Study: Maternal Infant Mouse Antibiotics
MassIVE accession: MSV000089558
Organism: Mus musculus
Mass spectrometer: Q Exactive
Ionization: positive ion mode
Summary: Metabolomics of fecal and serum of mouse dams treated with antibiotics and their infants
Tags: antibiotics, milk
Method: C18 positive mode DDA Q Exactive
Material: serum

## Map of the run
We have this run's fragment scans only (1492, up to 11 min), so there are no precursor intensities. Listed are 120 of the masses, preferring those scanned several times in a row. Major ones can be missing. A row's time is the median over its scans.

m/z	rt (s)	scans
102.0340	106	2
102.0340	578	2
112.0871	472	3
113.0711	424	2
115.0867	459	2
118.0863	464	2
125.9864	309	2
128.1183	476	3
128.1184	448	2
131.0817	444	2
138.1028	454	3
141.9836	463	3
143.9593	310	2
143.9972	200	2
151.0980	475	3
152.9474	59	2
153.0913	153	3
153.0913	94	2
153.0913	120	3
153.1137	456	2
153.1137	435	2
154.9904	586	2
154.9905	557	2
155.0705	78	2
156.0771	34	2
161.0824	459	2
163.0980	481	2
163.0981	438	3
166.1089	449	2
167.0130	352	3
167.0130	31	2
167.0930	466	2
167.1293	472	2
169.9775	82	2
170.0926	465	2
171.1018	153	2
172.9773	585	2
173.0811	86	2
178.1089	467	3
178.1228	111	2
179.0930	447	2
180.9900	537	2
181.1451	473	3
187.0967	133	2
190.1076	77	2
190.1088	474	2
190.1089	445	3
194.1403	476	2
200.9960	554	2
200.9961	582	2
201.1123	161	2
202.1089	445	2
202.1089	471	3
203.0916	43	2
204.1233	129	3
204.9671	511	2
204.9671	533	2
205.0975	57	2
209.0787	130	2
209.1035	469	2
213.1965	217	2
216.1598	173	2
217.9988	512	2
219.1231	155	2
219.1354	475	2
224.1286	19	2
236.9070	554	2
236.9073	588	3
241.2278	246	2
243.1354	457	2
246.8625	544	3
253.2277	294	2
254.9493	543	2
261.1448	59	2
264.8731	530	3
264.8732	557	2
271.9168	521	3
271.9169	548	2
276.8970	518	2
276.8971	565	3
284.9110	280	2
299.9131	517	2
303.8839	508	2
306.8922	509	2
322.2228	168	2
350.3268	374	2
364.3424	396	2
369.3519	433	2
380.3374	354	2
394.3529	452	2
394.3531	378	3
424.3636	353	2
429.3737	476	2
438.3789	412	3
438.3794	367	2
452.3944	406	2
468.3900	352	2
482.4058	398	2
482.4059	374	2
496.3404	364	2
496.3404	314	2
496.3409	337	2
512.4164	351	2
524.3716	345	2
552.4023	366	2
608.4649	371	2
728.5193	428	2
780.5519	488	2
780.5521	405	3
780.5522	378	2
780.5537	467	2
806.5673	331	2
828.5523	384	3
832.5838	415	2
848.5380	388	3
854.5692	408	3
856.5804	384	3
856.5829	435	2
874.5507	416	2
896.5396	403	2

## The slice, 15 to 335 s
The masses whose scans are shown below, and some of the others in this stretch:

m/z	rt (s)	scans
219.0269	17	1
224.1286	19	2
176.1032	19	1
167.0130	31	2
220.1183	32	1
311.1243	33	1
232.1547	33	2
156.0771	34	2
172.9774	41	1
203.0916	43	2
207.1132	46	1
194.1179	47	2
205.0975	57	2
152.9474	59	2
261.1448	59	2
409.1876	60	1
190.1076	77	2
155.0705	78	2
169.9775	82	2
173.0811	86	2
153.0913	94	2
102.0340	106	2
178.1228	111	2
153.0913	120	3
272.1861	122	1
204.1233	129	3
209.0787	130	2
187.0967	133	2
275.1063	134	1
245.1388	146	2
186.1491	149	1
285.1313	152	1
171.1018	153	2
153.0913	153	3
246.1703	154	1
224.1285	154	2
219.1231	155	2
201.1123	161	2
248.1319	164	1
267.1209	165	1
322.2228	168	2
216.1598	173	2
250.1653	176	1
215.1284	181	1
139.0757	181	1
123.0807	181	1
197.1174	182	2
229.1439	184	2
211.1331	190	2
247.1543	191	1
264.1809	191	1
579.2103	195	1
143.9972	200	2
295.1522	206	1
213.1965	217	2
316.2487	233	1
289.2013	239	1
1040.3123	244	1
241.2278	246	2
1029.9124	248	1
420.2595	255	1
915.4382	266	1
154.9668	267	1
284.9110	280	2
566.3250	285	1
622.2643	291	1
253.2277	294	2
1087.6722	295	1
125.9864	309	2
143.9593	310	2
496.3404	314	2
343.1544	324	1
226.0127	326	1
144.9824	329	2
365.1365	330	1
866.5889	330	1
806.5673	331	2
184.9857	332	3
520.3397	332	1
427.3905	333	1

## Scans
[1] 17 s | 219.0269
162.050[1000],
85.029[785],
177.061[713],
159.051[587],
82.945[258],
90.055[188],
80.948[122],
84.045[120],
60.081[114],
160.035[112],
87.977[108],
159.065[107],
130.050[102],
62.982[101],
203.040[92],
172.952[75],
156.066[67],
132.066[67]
Fragments with one fitting formula: 130.050 C5H8NO3+, 90.055 C3H8NO2+, 85.029 C4H5O2+, 84.045 C4H6NO+.

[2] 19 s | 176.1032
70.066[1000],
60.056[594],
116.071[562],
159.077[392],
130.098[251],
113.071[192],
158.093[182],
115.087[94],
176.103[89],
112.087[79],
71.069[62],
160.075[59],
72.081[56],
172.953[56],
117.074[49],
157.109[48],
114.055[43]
Assigned product ions: 116.071 C5H10NO2+, 70.066 C4H8N+. Level 3: C6H13N3O3 | [M+H]+ | Citrulline or isomer | O=C(N)NCCCC(N)C(=O)O

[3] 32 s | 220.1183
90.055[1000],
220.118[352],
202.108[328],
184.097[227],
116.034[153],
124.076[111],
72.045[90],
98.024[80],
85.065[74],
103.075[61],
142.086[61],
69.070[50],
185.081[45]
Assigned product ions: 202.108 C9H16NO4+, 90.055 C3H8NO2+. C9H17NO5, seen as [M+H]+. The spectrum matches pantothenic acid, CC(C)(CO)C(O)C(=O)NCCC(=O)O (MSI level 2).

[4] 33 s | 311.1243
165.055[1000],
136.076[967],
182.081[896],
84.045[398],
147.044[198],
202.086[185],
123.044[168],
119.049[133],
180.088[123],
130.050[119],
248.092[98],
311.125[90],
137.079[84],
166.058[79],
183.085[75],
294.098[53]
Level 2: Glutamyltyrosine | C14H18N2O6 | [M+H]+ | NC(CCC(O)=NC(Cc1ccc(O)cc1)C(=O)O)C(=O)O

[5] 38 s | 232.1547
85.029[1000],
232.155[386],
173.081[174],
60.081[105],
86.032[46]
Fragments: 173.081 C8H13O4+, 85.029 C4H5O2+, 60.081 C3H10N+. CAR 4:0, C11H21NO4, [M+H]+ (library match). Branching and the place of the chain on the backbone are not determined. Compound class: acylcarnitine.

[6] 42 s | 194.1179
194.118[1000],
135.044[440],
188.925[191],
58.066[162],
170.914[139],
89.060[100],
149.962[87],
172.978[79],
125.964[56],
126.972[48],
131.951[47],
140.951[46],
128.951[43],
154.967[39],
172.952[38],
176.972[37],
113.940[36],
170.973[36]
Peaks explained: 135.044 C8H7O2+, 58.066 C3H8N+. Ion C11H16NO2+, likely [M+H]+ of C11H15NO2; structure open. Confidence 0.90.
Structure candidates for C11H15NO2 [M+H]+, most likely first:
0.12 1,3-Benzodioxolylbutanamine, CCC(N)Cc1ccc2c(c1)OCO2
0.88 something else

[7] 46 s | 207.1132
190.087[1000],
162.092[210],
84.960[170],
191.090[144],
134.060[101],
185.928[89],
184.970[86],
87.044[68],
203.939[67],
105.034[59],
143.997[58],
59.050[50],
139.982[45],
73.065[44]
Assigned ions: 190.087 C11H12NO2+, 162.092 C10H12NO+. Ion formula C11H15N2O2+; adduct and structure open. Confidence 1.00.

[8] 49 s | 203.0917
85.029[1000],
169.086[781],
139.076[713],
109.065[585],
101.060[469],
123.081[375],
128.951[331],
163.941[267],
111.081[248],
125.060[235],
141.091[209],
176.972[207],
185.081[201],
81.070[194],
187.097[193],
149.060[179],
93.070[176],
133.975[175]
Fragments: 139.076 C8H11O2+, 123.081 C8H11O+, 111.081 C7H11O+, 109.065 C7H9O+, 101.060 C5H9O2+, 85.029 C4H5O2+. Ion formula C9H15O5+; adduct and structure open. Confidence 0.99.

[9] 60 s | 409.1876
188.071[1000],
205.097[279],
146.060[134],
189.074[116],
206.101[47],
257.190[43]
Fragment formulas: 205.097 C11H13N2O2+, 188.071 C11H10NO2+, 146.060 C9H8NO+. Ion formula C22H25N4O4+; adduct and structure open. Confidence 0.99. Likely class: Indoles and derivatives.

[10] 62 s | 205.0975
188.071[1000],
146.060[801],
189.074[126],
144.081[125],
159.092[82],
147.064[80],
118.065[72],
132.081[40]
C11H12N2O2, seen as [M+H]+. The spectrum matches Tryptophan, c1cccc2c(CC(N)C(=O)O)c[nH]c12 (MSI level 2). The spectrum does not separate it from O=C(O)CNCc1c[nH]c2ccccc12.

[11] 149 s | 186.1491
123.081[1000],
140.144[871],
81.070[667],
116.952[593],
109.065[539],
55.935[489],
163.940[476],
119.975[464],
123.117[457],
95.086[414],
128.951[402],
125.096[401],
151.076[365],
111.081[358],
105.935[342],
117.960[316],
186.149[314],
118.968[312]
Ion formula C10H20NO2+; adduct and structure open. Confidence 1.00.
Structure candidates, most likely first:
0.11 Geranic acid, CC(C)=CCCC(C)=CC(=O)O as [M+NH4]+
0.08 2-aminodec-9-enoic acid, C=CCCCCCCC(N)C(=O)O as [M+H]+
0.04 Atagabalin, CC1CC(CN)(CC(=O)O)CC1C as [M+H]+
0.77 something else

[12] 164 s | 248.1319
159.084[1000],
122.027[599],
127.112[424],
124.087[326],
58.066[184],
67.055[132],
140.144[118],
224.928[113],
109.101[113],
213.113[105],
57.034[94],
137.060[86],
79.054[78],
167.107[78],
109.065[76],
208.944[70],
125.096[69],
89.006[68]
Fragments: 159.084 C8H15OS+, 122.027 C3H8NO2S+. Ion C11H22NO3S+, likely [M+H]+ of C11H21NO3S; structure open. Confidence 0.92. Likely class: Carboxylic acids and derivatives.
Structure candidates for C11H21NO3S [M+H]+, most likely first:
0.10 CCCCCC(=O)CCSCC(N)C(=O)O (in silico)
0.90 something else

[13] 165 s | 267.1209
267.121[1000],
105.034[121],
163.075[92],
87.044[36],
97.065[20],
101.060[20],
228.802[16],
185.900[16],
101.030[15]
Ion formula C12H20NaO5+; adduct and structure open. Another ion of the same compound would help confirm this. Confidence 0.98.

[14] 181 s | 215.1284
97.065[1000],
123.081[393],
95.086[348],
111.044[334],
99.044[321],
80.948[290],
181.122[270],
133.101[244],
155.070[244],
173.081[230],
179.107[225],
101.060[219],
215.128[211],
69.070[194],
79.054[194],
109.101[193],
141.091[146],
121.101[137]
Mass differences fit 2 H2O to 179.107, C3H6 to 173.081, C6H10O4 to 69.070. Fragments: 133.101 C10H13+, 123.081 C8H11O+, 111.044 C6H7O2+, 99.044 C5H7O2+, 97.065 C6H9O+, 95.086 C7H11+. Best ion formula, uncertain: C11H19O4+. Confidence 0.67.

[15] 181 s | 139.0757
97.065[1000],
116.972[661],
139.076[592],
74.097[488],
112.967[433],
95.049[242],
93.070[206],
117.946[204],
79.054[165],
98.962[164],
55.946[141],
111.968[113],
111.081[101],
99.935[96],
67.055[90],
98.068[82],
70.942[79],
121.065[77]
Mass differences fit CO to 111.081, C2H2O to 97.065, CH2O2 to 93.070, C2H4O2 to 79.054. Fragment formulas: 97.065 C6H9O+, 95.049 C6H7O+. Ion formula C8H11O2+; adduct and structure open.

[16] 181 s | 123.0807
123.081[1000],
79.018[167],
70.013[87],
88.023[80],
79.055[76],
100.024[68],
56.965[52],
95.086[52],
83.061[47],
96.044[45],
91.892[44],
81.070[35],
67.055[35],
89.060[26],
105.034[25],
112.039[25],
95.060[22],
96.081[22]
Mass differences fit CO to 95.086, C2H2O to 81.070. Fragment formulas: 95.086 C7H11+, 81.070 C6H9+, 79.055 C6H7+, 79.018 C5H3O+, 67.055 C5H7+. Ion C8H11O+, likely [M+H]+ of C8H10O; structure open.

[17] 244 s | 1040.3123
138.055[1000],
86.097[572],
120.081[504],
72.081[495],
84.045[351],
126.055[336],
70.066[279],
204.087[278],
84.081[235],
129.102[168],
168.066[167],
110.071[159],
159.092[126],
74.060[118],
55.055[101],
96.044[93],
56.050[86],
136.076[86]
Fragments with one fitting formula: 138.055 C7H8NO2+, 120.081 C8H10N+, 86.097 C5H12N+, 84.045 C4H6NO+, 72.081 C4H10N+.

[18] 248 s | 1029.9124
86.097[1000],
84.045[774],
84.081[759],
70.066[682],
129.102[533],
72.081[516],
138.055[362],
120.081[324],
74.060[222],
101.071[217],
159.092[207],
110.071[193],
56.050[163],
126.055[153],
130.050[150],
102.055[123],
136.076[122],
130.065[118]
Fragments with one fitting formula: 129.102 C6H13N2O+, 86.097 C5H12N+, 84.081 C5H10N+, 84.045 C4H6NO+, 70.066 C4H8N+.

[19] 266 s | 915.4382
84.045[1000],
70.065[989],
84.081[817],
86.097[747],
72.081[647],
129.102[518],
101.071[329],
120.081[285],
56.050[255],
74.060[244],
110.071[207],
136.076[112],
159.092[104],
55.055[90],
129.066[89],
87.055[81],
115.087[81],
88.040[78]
Fragments with one fitting formula: 86.097 C5H12N+, 84.081 C5H10N+, 84.045 C4H6NO+, 72.081 C4H10N+, 70.065 C4H8N+.

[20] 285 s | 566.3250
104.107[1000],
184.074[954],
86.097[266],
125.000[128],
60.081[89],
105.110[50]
Fragment formulas: 104.107 C5H14NO+, 86.097 C5H12N+, 60.081 C3H10N+. Ion formula C28H50NNaO7P+; adduct and structure open. Confidence 0.98. Likely class: Glycerophospholipids.

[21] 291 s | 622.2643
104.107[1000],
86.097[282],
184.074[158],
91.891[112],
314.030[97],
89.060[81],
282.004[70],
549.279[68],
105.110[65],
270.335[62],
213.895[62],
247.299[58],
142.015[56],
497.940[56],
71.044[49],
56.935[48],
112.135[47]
Fragments with one fitting formula: 104.107 C5H14NO+, 89.060 C4H9O2+, 86.097 C5H12N+.

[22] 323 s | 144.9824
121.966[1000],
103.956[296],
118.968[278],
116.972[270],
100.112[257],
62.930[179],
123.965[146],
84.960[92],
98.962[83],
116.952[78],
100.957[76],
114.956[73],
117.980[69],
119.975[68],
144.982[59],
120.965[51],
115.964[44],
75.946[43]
Likely inorganic or metal-containing ion. Confidence 0.80.

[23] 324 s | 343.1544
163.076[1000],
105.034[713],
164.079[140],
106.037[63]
Peaks explained: 163.076 C10H11O2+, 105.034 C7H5O+. Tentatively Di(propylene glycol) dibenzoate, CC(COCC(C)OC(=O)c1ccccc1)OC(=O)c1ccccc1 (C20H22O5, [M+H]+). Confidence 0.60. Likely class: Benzene and substituted derivatives.
Structure candidates for C20H22O5 [M+H]+, most likely first:
0.60 Di(propylene glycol) dibenzoate, CC(COCC(C)OC(=O)c1ccccc1)OC(=O)c1ccccc1
0.11 2-(2-benzoyloxypropoxy)propyl benzoate, CC(COC(=O)c1ccccc1)OCC(C)OC(=O)c1ccccc1
0.10 3-(3-benzoyloxypropoxy)propyl benzoate, O=C(OCCCOCCCOC(=O)c1ccccc1)c1ccccc1
0.09 2-(1-benzoyloxypropan-2-yloxy)propyl benzoate, CC(COC(=O)c1ccccc1)OC(C)COC(=O)c1ccccc1
0.10 something else

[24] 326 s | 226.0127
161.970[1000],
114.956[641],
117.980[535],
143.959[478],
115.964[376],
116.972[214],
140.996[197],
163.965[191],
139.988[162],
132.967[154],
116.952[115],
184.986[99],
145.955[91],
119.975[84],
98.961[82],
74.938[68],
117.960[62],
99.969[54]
Likely inorganic or metal-containing ion. Confidence 0.80.

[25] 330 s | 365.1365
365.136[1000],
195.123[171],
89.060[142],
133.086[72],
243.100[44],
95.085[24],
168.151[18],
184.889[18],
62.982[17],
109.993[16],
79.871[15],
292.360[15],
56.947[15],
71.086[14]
Ion C20H22NaO5+, likely [M+Na]+ of C20H22O5; structure open. This scan alone may not settle the call. Confidence 0.72.

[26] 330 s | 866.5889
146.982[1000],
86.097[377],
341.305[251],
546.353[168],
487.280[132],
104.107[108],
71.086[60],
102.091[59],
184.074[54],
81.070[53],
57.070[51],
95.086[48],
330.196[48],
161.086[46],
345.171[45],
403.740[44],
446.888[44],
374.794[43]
A weak lead: PC 38:3;O2, C46H86NO10P, [M+Na]+. Confidence 0.63.

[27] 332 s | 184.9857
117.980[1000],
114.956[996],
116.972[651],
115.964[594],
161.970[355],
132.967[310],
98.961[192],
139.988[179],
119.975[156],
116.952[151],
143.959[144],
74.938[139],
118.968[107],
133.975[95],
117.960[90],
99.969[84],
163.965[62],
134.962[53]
Likely inorganic or metal-containing ion. Confidence 0.80.

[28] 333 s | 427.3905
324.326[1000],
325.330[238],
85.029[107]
Assigned ions: 324.326 C21H42NO+, 85.029 C4H5O2+. Likely carboxymethyl-dimethyl-[3-(octadecanoylamino)propyl]azanium, CCCCCCCCCCCCCCCCCC(=O)NCCC[N+](C)(C)CC(=O)[O-] or a close isomer (C25H50N2O3, [M+H]+). Confidence 0.80.

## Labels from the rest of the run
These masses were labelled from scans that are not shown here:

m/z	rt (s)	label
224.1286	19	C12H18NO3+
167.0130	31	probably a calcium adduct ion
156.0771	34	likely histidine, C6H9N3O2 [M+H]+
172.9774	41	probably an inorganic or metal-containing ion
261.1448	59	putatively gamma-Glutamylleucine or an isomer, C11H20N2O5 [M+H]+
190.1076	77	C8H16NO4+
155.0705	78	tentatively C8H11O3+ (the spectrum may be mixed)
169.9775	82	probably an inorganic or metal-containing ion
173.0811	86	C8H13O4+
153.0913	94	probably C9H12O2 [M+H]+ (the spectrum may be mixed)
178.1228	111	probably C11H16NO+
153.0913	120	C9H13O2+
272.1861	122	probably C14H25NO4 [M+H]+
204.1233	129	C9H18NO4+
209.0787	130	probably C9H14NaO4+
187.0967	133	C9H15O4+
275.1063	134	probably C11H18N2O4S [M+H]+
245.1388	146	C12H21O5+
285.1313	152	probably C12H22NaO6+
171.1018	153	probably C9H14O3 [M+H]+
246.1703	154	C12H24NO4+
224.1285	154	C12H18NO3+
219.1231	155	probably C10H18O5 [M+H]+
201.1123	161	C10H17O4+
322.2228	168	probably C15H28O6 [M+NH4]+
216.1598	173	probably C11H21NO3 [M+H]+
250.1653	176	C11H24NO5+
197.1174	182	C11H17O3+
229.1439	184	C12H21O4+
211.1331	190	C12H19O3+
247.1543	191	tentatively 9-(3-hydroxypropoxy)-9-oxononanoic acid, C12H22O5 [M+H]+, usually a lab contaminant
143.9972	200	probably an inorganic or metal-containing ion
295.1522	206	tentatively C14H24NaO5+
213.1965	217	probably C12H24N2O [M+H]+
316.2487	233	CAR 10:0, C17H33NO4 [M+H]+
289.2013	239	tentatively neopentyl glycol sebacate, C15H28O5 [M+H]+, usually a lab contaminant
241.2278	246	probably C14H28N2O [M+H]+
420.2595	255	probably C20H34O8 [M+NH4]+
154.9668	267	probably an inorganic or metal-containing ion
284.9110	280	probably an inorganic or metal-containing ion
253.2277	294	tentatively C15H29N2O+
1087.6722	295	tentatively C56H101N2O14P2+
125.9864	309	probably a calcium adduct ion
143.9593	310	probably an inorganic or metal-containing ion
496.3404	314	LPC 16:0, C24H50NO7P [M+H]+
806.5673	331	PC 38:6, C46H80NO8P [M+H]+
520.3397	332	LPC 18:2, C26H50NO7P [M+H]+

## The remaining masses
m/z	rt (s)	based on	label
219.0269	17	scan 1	unknown
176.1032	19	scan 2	tentatively Citrulline or an isomer, C6H13N3O3 [M+H]+
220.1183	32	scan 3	putatively pantothenic acid, C9H17NO5 [M+H]+
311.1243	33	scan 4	putatively Glutamyltyrosine, C14H18N2O6 [M+H]+
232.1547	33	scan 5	putatively CAR 4:0, C11H21NO4 [M+H]+
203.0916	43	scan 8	C9H15O5+
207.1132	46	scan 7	C11H15N2O2+
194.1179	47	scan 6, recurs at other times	probably C11H15NO2 [M+H]+ (perhaps background, or a peak's tail)
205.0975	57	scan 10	putatively Tryptophan or an isomer, C11H12N2O2 [M+H]+
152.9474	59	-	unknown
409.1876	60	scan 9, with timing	probably [2M+H]+ of the molecule that gives 205.0975 (putatively Tryptophan or an isomer)
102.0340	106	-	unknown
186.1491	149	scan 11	C10H20NO2+
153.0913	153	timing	probably [M+H-H2O]+ of the molecule that gives 171.1018 (C9H14O3)
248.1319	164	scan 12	probably C11H21NO3S [M+H]+
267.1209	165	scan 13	probably C12H20NaO5+
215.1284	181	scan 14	tentatively C11H19O4+
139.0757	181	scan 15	probably C8H11O2+
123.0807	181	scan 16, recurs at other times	probably C8H10O [M+H]+ (perhaps background, or a peak's tail)
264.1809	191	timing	probably [M+NH4]+ of the molecule that gives 247.1543 (tentatively 9-(3-hydroxypropoxy)-9-oxononanoic acid), usually a lab contaminant
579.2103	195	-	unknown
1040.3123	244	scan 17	unknown
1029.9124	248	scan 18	unknown
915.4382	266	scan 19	unknown
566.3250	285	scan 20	C28H50NNaO7P+
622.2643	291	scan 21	unknown
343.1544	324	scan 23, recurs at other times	tentatively Di(propylene glycol) dibenzoate, C20H22O5 [M+H]+, usually a lab contaminant (perhaps background, or a peak's tail)
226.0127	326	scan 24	probably an inorganic or metal-containing ion
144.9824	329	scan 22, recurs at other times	probably an inorganic or metal-containing ion (perhaps background, or a peak's tail)
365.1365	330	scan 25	probably C20H22O5 [M+Na]+
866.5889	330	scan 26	tentatively PC 38:3;O2, C46H86NO10P [M+Na]+
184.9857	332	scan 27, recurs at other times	probably an inorganic or metal-containing ion (perhaps background, or a peak's tail)
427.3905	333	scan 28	likely carboxymethyl-dimethyl-[3-(octadecanoylamino)propyl]azanium or an isomer, C25H50N2O3 [M+H]+, usually a lab contaminant

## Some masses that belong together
- At 57 s, 2 masses probably come from one molecule, putatively Tryptophan or an isomer (C11H12N2O2): 205.0975 [M+H]+ and 409.1876 [2M+H]+.
- At 153 s, 2 masses probably come from one molecule, C9H14O3: 171.1018 [M+H]+ and 153.0913 [M+H-H2O]+.
- At 191 s, 2 masses probably come from one molecule, tentatively 9-(3-hydroxypropoxy)-9-oxononanoic acid (C12H22O5), usually a lab contaminant: 247.1543 [M+H]+ and 264.1809 [M+NH4]+.